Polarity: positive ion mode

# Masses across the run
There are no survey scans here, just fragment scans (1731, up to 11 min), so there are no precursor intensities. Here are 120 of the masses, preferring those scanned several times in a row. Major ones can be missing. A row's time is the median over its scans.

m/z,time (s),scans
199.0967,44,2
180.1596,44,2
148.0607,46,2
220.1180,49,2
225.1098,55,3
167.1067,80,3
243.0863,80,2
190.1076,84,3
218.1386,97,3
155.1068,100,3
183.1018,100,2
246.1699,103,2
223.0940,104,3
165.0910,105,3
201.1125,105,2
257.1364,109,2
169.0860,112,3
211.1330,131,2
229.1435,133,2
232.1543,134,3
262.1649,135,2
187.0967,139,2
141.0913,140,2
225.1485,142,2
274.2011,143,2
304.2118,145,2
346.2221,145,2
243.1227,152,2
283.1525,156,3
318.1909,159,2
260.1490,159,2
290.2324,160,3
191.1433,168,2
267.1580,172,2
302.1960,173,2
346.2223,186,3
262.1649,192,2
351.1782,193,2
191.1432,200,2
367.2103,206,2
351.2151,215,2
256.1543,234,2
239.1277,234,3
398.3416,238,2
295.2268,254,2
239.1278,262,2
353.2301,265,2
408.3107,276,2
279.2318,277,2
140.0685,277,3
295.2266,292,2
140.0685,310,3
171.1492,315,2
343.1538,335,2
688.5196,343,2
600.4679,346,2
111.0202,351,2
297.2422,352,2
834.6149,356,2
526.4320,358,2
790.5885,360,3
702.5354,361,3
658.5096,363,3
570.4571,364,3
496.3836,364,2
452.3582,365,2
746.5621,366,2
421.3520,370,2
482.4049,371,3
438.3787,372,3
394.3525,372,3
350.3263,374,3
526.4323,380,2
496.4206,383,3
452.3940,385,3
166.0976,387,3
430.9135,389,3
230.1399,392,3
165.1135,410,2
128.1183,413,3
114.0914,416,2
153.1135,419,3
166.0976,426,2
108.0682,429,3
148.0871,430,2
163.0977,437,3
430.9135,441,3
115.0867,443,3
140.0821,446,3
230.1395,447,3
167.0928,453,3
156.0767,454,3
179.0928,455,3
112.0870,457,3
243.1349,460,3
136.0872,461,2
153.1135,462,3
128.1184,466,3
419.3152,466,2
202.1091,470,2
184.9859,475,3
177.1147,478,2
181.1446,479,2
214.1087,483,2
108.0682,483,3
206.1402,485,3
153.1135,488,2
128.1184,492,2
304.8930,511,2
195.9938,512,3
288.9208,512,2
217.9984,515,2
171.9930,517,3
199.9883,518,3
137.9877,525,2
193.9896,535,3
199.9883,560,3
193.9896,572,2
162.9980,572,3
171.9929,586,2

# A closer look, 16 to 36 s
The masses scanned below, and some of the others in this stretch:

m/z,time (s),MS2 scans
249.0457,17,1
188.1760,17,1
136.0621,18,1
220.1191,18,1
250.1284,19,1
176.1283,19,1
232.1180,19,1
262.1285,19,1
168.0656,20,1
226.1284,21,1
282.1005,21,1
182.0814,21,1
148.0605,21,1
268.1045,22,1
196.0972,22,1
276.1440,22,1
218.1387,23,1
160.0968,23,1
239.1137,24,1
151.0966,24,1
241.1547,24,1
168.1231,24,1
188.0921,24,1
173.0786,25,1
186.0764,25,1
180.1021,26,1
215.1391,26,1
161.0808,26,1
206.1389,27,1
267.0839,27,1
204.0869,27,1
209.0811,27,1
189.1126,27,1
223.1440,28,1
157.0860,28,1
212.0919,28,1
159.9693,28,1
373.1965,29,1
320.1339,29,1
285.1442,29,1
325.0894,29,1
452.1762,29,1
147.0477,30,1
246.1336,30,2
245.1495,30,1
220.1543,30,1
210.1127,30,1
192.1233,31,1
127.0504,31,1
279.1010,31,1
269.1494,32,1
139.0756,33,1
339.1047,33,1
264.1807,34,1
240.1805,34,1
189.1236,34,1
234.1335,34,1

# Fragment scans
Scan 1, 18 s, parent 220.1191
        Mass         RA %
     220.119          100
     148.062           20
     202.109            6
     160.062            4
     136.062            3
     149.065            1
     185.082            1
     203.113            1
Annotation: Peaks explained: 202.109 C10H12N5+, 148.062 C6H6N5+. [M+H]+ of C10H13N5O: Zeatin, CC(=CCNc1nc[nH]c2ncnc1-2)CO. (p = 0.90). Likely class: Imidazopyrimidines.
Ranked candidates for C10H13N5O [M+H]+: Zeatin, CC(=CCNc1nc[nH]c2ncnc1-2)CO, p=90%; none of these, p=10%

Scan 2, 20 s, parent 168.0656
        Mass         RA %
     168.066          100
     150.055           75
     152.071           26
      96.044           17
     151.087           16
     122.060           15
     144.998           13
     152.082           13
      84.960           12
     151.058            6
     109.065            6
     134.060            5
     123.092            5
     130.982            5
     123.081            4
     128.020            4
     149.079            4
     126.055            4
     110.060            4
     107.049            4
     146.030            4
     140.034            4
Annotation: Composition C8H10NO3+; not identified further. (p = 1.00)

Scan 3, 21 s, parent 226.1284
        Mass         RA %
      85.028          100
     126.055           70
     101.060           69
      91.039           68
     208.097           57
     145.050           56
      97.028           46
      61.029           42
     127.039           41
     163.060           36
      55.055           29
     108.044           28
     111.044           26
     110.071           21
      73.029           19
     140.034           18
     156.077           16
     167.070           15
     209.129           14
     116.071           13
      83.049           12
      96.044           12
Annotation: Composition C8H20NO6+; not identified further. (p = 0.98)

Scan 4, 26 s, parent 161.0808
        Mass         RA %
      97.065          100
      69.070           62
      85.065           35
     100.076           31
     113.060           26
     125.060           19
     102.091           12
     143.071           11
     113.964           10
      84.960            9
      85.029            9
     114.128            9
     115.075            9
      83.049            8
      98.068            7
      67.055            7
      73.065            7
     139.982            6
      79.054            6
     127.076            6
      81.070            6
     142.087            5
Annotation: C7H13O4+; most likely C7H12O4 as [M+H]+. No structure assigned. (p = 0.96)

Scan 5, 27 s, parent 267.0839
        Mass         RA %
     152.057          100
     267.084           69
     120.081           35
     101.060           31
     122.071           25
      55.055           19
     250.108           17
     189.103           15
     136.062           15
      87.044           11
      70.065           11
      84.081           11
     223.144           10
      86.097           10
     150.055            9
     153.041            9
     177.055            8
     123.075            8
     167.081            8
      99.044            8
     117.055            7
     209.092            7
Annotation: By mass alone: 136.062 C5H6N5+, 122.071 C6H8N3+, 120.081 C8H10N+, 101.060 C5H9O2+, 55.055 C4H7+. Possible markers: 120.081 (phenylalanine immonium).

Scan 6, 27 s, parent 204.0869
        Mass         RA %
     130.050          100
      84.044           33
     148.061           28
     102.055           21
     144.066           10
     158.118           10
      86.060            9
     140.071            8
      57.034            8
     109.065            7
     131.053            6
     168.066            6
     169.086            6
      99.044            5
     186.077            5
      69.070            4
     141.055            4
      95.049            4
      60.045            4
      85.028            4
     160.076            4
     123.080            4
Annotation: Neutral losses: C2H4O2 to 144.066. [M+H]+ of C8H13NO5; a weak lead is 2-(propanoylamino)pentanedioic acid, CCC(=O)NC(CCC(=O)O)C(=O)O or something close to it. (p = 0.57).
Ranked candidates for C8H13NO5 [M+H]+: 2-(propanoylamino)pentanedioic acid, CCC(=O)NC(CCC(=O)O)C(=O)O, p=41%; none of these, p=59%

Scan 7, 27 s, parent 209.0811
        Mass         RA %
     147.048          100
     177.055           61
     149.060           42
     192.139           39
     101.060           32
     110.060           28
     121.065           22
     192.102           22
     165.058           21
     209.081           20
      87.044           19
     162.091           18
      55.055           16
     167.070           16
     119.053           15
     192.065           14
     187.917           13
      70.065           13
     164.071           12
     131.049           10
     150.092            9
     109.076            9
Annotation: Neutral losses: CH4O to 177.055, C2H2O to 167.070, C2H4O2 to 149.060. By mass alone: 167.070 C9H11O3+, 121.065 C8H9O+, 101.060 C5H9O2+, 87.044 C4H7O2+, 55.055 C4H7+.

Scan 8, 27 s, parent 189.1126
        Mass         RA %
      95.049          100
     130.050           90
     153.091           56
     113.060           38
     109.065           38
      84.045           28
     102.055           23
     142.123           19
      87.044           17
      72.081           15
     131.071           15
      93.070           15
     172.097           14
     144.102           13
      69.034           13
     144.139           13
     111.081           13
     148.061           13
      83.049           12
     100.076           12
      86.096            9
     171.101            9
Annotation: Neutral losses: 2 H2O to 153.091. C9H17O4+; most likely C9H16O4 as [M+H]+. No structure assigned. (p = 0.79)

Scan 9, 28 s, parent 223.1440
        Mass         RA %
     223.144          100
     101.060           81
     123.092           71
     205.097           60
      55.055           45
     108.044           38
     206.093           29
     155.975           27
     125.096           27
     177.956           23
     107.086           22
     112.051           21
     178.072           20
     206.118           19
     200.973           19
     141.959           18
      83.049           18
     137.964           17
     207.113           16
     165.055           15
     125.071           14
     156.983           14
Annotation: Neutral losses: NH3 to 206.118. Assigned product ions: 123.092 C7H11N2+, 101.060 C5H9O2+. Best ion formula, uncertain: C12H19N2O2+. (p = 0.57)

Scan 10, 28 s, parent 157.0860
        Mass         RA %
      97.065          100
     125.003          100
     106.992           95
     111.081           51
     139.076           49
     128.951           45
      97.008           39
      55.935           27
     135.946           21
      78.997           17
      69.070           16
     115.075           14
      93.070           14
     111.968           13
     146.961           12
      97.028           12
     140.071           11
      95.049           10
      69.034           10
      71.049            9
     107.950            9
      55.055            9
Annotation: Neutral losses: H2O to 139.076, C2H2O to 115.075, CH2O2 to 111.081, C2H4O2 to 97.065. C8H13O3+; most likely C8H12O3 as [M+H]+. No structure assigned. Much of the strong signal is not assigned to this ion.

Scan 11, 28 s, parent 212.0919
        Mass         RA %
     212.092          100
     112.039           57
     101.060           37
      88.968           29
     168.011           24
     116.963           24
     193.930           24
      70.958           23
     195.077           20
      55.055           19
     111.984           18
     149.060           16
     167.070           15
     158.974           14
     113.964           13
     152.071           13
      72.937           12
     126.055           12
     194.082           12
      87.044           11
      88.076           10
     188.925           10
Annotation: Neutral losses: H2O to 194.082, CH3NO to 167.070, C2H4O2 to 152.071. Composition C10H14NO4+; not identified further.

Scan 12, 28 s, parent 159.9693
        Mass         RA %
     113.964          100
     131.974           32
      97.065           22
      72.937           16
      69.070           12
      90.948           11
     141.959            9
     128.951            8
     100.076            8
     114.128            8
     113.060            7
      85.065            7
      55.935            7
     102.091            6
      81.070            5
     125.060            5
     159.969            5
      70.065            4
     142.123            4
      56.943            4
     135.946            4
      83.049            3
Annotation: Likely inorganic or metal-containing ion. (p = 0.80)

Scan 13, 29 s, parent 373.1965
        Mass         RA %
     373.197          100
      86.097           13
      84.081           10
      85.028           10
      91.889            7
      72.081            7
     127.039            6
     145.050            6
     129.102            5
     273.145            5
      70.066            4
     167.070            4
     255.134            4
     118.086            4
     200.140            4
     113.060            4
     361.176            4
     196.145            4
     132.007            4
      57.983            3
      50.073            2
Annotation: Best ion formula, uncertain: C17H29N2O7+. Another ion of the same compound would help confirm this. (p = 0.71)

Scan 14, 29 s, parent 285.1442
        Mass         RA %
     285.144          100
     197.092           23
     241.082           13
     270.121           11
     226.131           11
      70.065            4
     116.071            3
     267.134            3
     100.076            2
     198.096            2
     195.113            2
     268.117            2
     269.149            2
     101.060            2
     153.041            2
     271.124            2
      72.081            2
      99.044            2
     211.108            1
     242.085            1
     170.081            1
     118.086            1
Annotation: Composition C13H21N2O5+; not identified further. (p = 1.00) Likely class: Carboxylic acids and derivatives.

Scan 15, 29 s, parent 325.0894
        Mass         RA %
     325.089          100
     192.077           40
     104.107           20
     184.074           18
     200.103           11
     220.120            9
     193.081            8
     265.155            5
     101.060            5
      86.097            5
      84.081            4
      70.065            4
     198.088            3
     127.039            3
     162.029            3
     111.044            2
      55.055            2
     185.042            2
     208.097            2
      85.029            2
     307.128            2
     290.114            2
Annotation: By mass alone: 104.107 C5H14NO+, 101.060 C5H9O2+, 86.097 C5H12N+, 84.081 C5H10N+, 70.065 C4H8N+. Possible markers: 104.107 (choline).

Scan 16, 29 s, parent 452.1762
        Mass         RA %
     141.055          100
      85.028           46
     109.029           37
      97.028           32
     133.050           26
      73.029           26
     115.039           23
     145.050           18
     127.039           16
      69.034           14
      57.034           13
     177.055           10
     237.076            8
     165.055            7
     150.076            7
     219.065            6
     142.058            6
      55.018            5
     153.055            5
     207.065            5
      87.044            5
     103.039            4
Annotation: C18H30NO12+; most likely C18H26O12 as [M+NH4]+. No structure assigned. (p = 0.98) Likely class: Organooxygen compounds.

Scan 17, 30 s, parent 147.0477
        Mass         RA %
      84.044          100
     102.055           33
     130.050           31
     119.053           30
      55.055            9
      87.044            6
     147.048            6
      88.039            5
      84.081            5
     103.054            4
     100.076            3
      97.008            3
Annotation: Neutral losses: CO to 119.053. By mass alone: 87.044 C4H7O2+, 84.044 C4H6NO+, 55.055 C4H7+. Possible markers: 84.044 (glutamate or glutamine fragment).

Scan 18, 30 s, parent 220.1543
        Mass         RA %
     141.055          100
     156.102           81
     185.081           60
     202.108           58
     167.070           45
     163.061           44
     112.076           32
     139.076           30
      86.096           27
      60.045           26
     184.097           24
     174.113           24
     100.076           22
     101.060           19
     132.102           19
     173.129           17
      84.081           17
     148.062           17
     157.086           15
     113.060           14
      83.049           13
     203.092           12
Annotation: Neutral losses: C2H6O to 174.113. C10H22NO4+; most likely C10H21NO4 as [M+H]+. No structure assigned.

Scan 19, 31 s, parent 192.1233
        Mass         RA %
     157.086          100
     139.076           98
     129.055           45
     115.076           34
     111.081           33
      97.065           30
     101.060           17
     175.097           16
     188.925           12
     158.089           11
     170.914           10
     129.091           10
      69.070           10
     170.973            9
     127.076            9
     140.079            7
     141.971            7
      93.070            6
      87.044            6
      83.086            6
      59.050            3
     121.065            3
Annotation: Assigned ions: 157.086 C8H13O3+, 139.076 C8H11O2+. C8H18NO4+; most likely C8H14O4 as [M+NH4]+. No structure assigned. (p = 0.97)

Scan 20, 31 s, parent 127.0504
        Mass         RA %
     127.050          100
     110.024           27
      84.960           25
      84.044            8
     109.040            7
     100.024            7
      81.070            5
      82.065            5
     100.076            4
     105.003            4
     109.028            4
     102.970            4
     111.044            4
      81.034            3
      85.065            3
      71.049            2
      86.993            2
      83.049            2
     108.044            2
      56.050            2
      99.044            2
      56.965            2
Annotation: Neutral losses: NH3 to 110.024, H2O to 109.040, HNCO to 84.044. [M+H]+ of C5H6N2O2, probably Thymine, Cc1cnc(O)nc1O.

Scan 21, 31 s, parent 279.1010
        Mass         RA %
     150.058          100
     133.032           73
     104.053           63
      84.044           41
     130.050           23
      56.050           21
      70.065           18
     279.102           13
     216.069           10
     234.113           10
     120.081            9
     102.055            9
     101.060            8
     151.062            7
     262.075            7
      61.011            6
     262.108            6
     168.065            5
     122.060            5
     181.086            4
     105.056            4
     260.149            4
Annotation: Level 2: gamma-Glutamylmethionine | C10H18N2O5S | [M+H]+ | CSCCC(N=C(O)CCC(N)C(=O)O)C(=O)O

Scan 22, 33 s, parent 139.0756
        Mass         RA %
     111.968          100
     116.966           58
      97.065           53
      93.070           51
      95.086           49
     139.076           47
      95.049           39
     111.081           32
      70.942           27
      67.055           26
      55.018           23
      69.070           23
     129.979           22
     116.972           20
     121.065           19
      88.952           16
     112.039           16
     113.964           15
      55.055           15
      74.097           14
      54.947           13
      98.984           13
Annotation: Appears at about the same time as scan 10, and the two masses fit one molecule, C8H12O3, as [M+H]+ there and [M+H-H2O]+ here. That would make the ion C8H11O2+.

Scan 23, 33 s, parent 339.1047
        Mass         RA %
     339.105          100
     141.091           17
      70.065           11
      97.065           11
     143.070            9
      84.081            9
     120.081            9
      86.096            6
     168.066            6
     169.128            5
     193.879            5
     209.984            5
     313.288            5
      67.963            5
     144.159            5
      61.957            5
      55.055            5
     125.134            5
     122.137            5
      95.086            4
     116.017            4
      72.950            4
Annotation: By mass alone: 143.070 C7H11O3+, 141.091 C8H13O2+, 97.065 C6H9O+, 84.081 C5H10N+, 70.065 C4H8N+. Possible markers: 84.081 (lysine or pipecolate immonium), 70.065 (proline immonium).

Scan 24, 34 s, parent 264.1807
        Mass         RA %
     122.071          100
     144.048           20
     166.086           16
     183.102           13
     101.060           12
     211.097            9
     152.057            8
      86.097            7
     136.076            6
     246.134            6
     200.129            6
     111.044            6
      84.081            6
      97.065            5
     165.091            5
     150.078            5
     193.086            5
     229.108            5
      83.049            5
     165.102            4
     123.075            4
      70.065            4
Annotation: Best ion formula, uncertain: C12H26NO5+. This spectrum alone may not be enough to confirm it.

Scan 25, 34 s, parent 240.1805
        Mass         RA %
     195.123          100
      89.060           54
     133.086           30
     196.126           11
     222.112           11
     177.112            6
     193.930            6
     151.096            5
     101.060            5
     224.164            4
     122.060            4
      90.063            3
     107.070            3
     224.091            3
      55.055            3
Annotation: Neutral losses: C2H7N to 195.123. [M+NH4]+ of C10H22O5, probably 3,6,9,12-Tetraoxatetradecan-1-ol, CCOCCOCCOCCOCCO. (p = 0.71). Likely class: Organooxygen compounds.
Ranked candidates for C10H22O5 [M+NH4]+: 3,6,9,12-Tetraoxatetradecan-1-ol, CCOCCOCCOCCOCCO, p=71%; none of these, p=29%

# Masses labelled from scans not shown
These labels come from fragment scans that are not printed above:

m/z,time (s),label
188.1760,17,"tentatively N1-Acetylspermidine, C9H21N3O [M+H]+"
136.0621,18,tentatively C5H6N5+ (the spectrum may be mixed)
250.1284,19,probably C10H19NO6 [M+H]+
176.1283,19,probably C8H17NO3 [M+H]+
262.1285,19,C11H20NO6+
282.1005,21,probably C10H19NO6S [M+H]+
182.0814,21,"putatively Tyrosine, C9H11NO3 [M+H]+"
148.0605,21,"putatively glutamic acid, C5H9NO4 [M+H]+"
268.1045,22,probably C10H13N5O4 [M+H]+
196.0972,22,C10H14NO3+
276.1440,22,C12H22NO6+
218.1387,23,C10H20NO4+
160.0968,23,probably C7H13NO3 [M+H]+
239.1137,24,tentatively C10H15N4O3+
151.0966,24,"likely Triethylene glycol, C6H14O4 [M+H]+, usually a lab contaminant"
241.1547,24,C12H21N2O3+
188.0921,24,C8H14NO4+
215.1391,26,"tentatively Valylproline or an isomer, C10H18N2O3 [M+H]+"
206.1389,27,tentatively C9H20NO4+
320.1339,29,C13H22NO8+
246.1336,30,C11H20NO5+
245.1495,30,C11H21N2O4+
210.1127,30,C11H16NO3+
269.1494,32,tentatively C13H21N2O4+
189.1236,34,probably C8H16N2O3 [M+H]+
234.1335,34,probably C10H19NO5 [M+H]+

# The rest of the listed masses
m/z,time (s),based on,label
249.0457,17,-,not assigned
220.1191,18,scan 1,"Zeatin, C10H13N5O [M+H]+"
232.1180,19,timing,probably [M+H-H2O]+ of the molecule that gives 250.1284 (C10H19NO6)
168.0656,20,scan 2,C8H10NO3+
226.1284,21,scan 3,C8H20NO6+
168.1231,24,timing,"probably [M+NH4]+ of the molecule that gives 151.0966 (likely Triethylene glycol), usually a lab contaminant"
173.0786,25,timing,"probably [M+Na]+ of the molecule that gives 151.0966 (likely Triethylene glycol), usually a lab contaminant"
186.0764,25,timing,probably [M+H-H2O]+ of the molecule that gives 204.0869 (tentatively 2-(propanoylamino)pentanedioic acid or an isomer)
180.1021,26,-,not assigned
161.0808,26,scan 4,probably C7H12O4 [M+H]+
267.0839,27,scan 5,not assigned
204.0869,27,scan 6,"tentatively 2-(propanoylamino)pentanedioic acid or an isomer, C8H13NO5 [M+H]+"
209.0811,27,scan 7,not assigned
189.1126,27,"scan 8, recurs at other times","probably C9H16O4 [M+H]+ (perhaps background, or a peak's tail)"
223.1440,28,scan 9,tentatively C12H19N2O2+
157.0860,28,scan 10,probably C8H12O3 [M+H]+ (the spectrum may be mixed)
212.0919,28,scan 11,probably C10H14NO4+
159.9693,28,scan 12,probably an inorganic or metal-containing ion
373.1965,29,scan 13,tentatively C17H29N2O7+
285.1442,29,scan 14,C13H21N2O5+
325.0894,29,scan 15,not assigned
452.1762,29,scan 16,probably C18H26O12 [M+NH4]+
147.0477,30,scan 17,not assigned
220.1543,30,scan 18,probably C10H21NO4 [M+H]+
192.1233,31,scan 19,probably C8H14O4 [M+NH4]+
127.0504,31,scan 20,"likely Thymine, C5H6N2O2 [M+H]+"
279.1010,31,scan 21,"putatively gamma-Glutamylmethionine, C10H18N2O5S [M+H]+"
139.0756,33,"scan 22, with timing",probably [M+H-H2O]+ of the molecule that gives 157.0860 (C8H12O3)
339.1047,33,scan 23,not assigned
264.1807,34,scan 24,tentatively C12H26NO5+
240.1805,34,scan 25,"likely 3,6,9,12-Tetraoxatetradecan-1-ol, C10H22O5 [M+NH4]+, usually a lab contaminant"

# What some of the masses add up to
- At 19 s, 2 masses probably come from one molecule, C10H19NO6: 250.1284 [M+H]+ and 232.1180 [M+H-H2O]+.
- At 24 s, 3 masses probably come from one molecule, likely Triethylene glycol (C6H14O4), usually a lab contaminant: 151.0966 [M+H]+, 173.0786 [M+Na]+ and 168.1231 [M+NH4]+.
- At 27 s, 2 masses probably come from one molecule, tentatively 2-(propanoylamino)pentanedioic acid or an isomer (C8H13NO5): 204.0869 [M+H]+ and 186.0764 [M+H-H2O]+.
- At 28 s, 2 masses probably come from one molecule, C8H12O3: 157.0860 [M+H]+ and 139.0756 [M+H-H2O]+.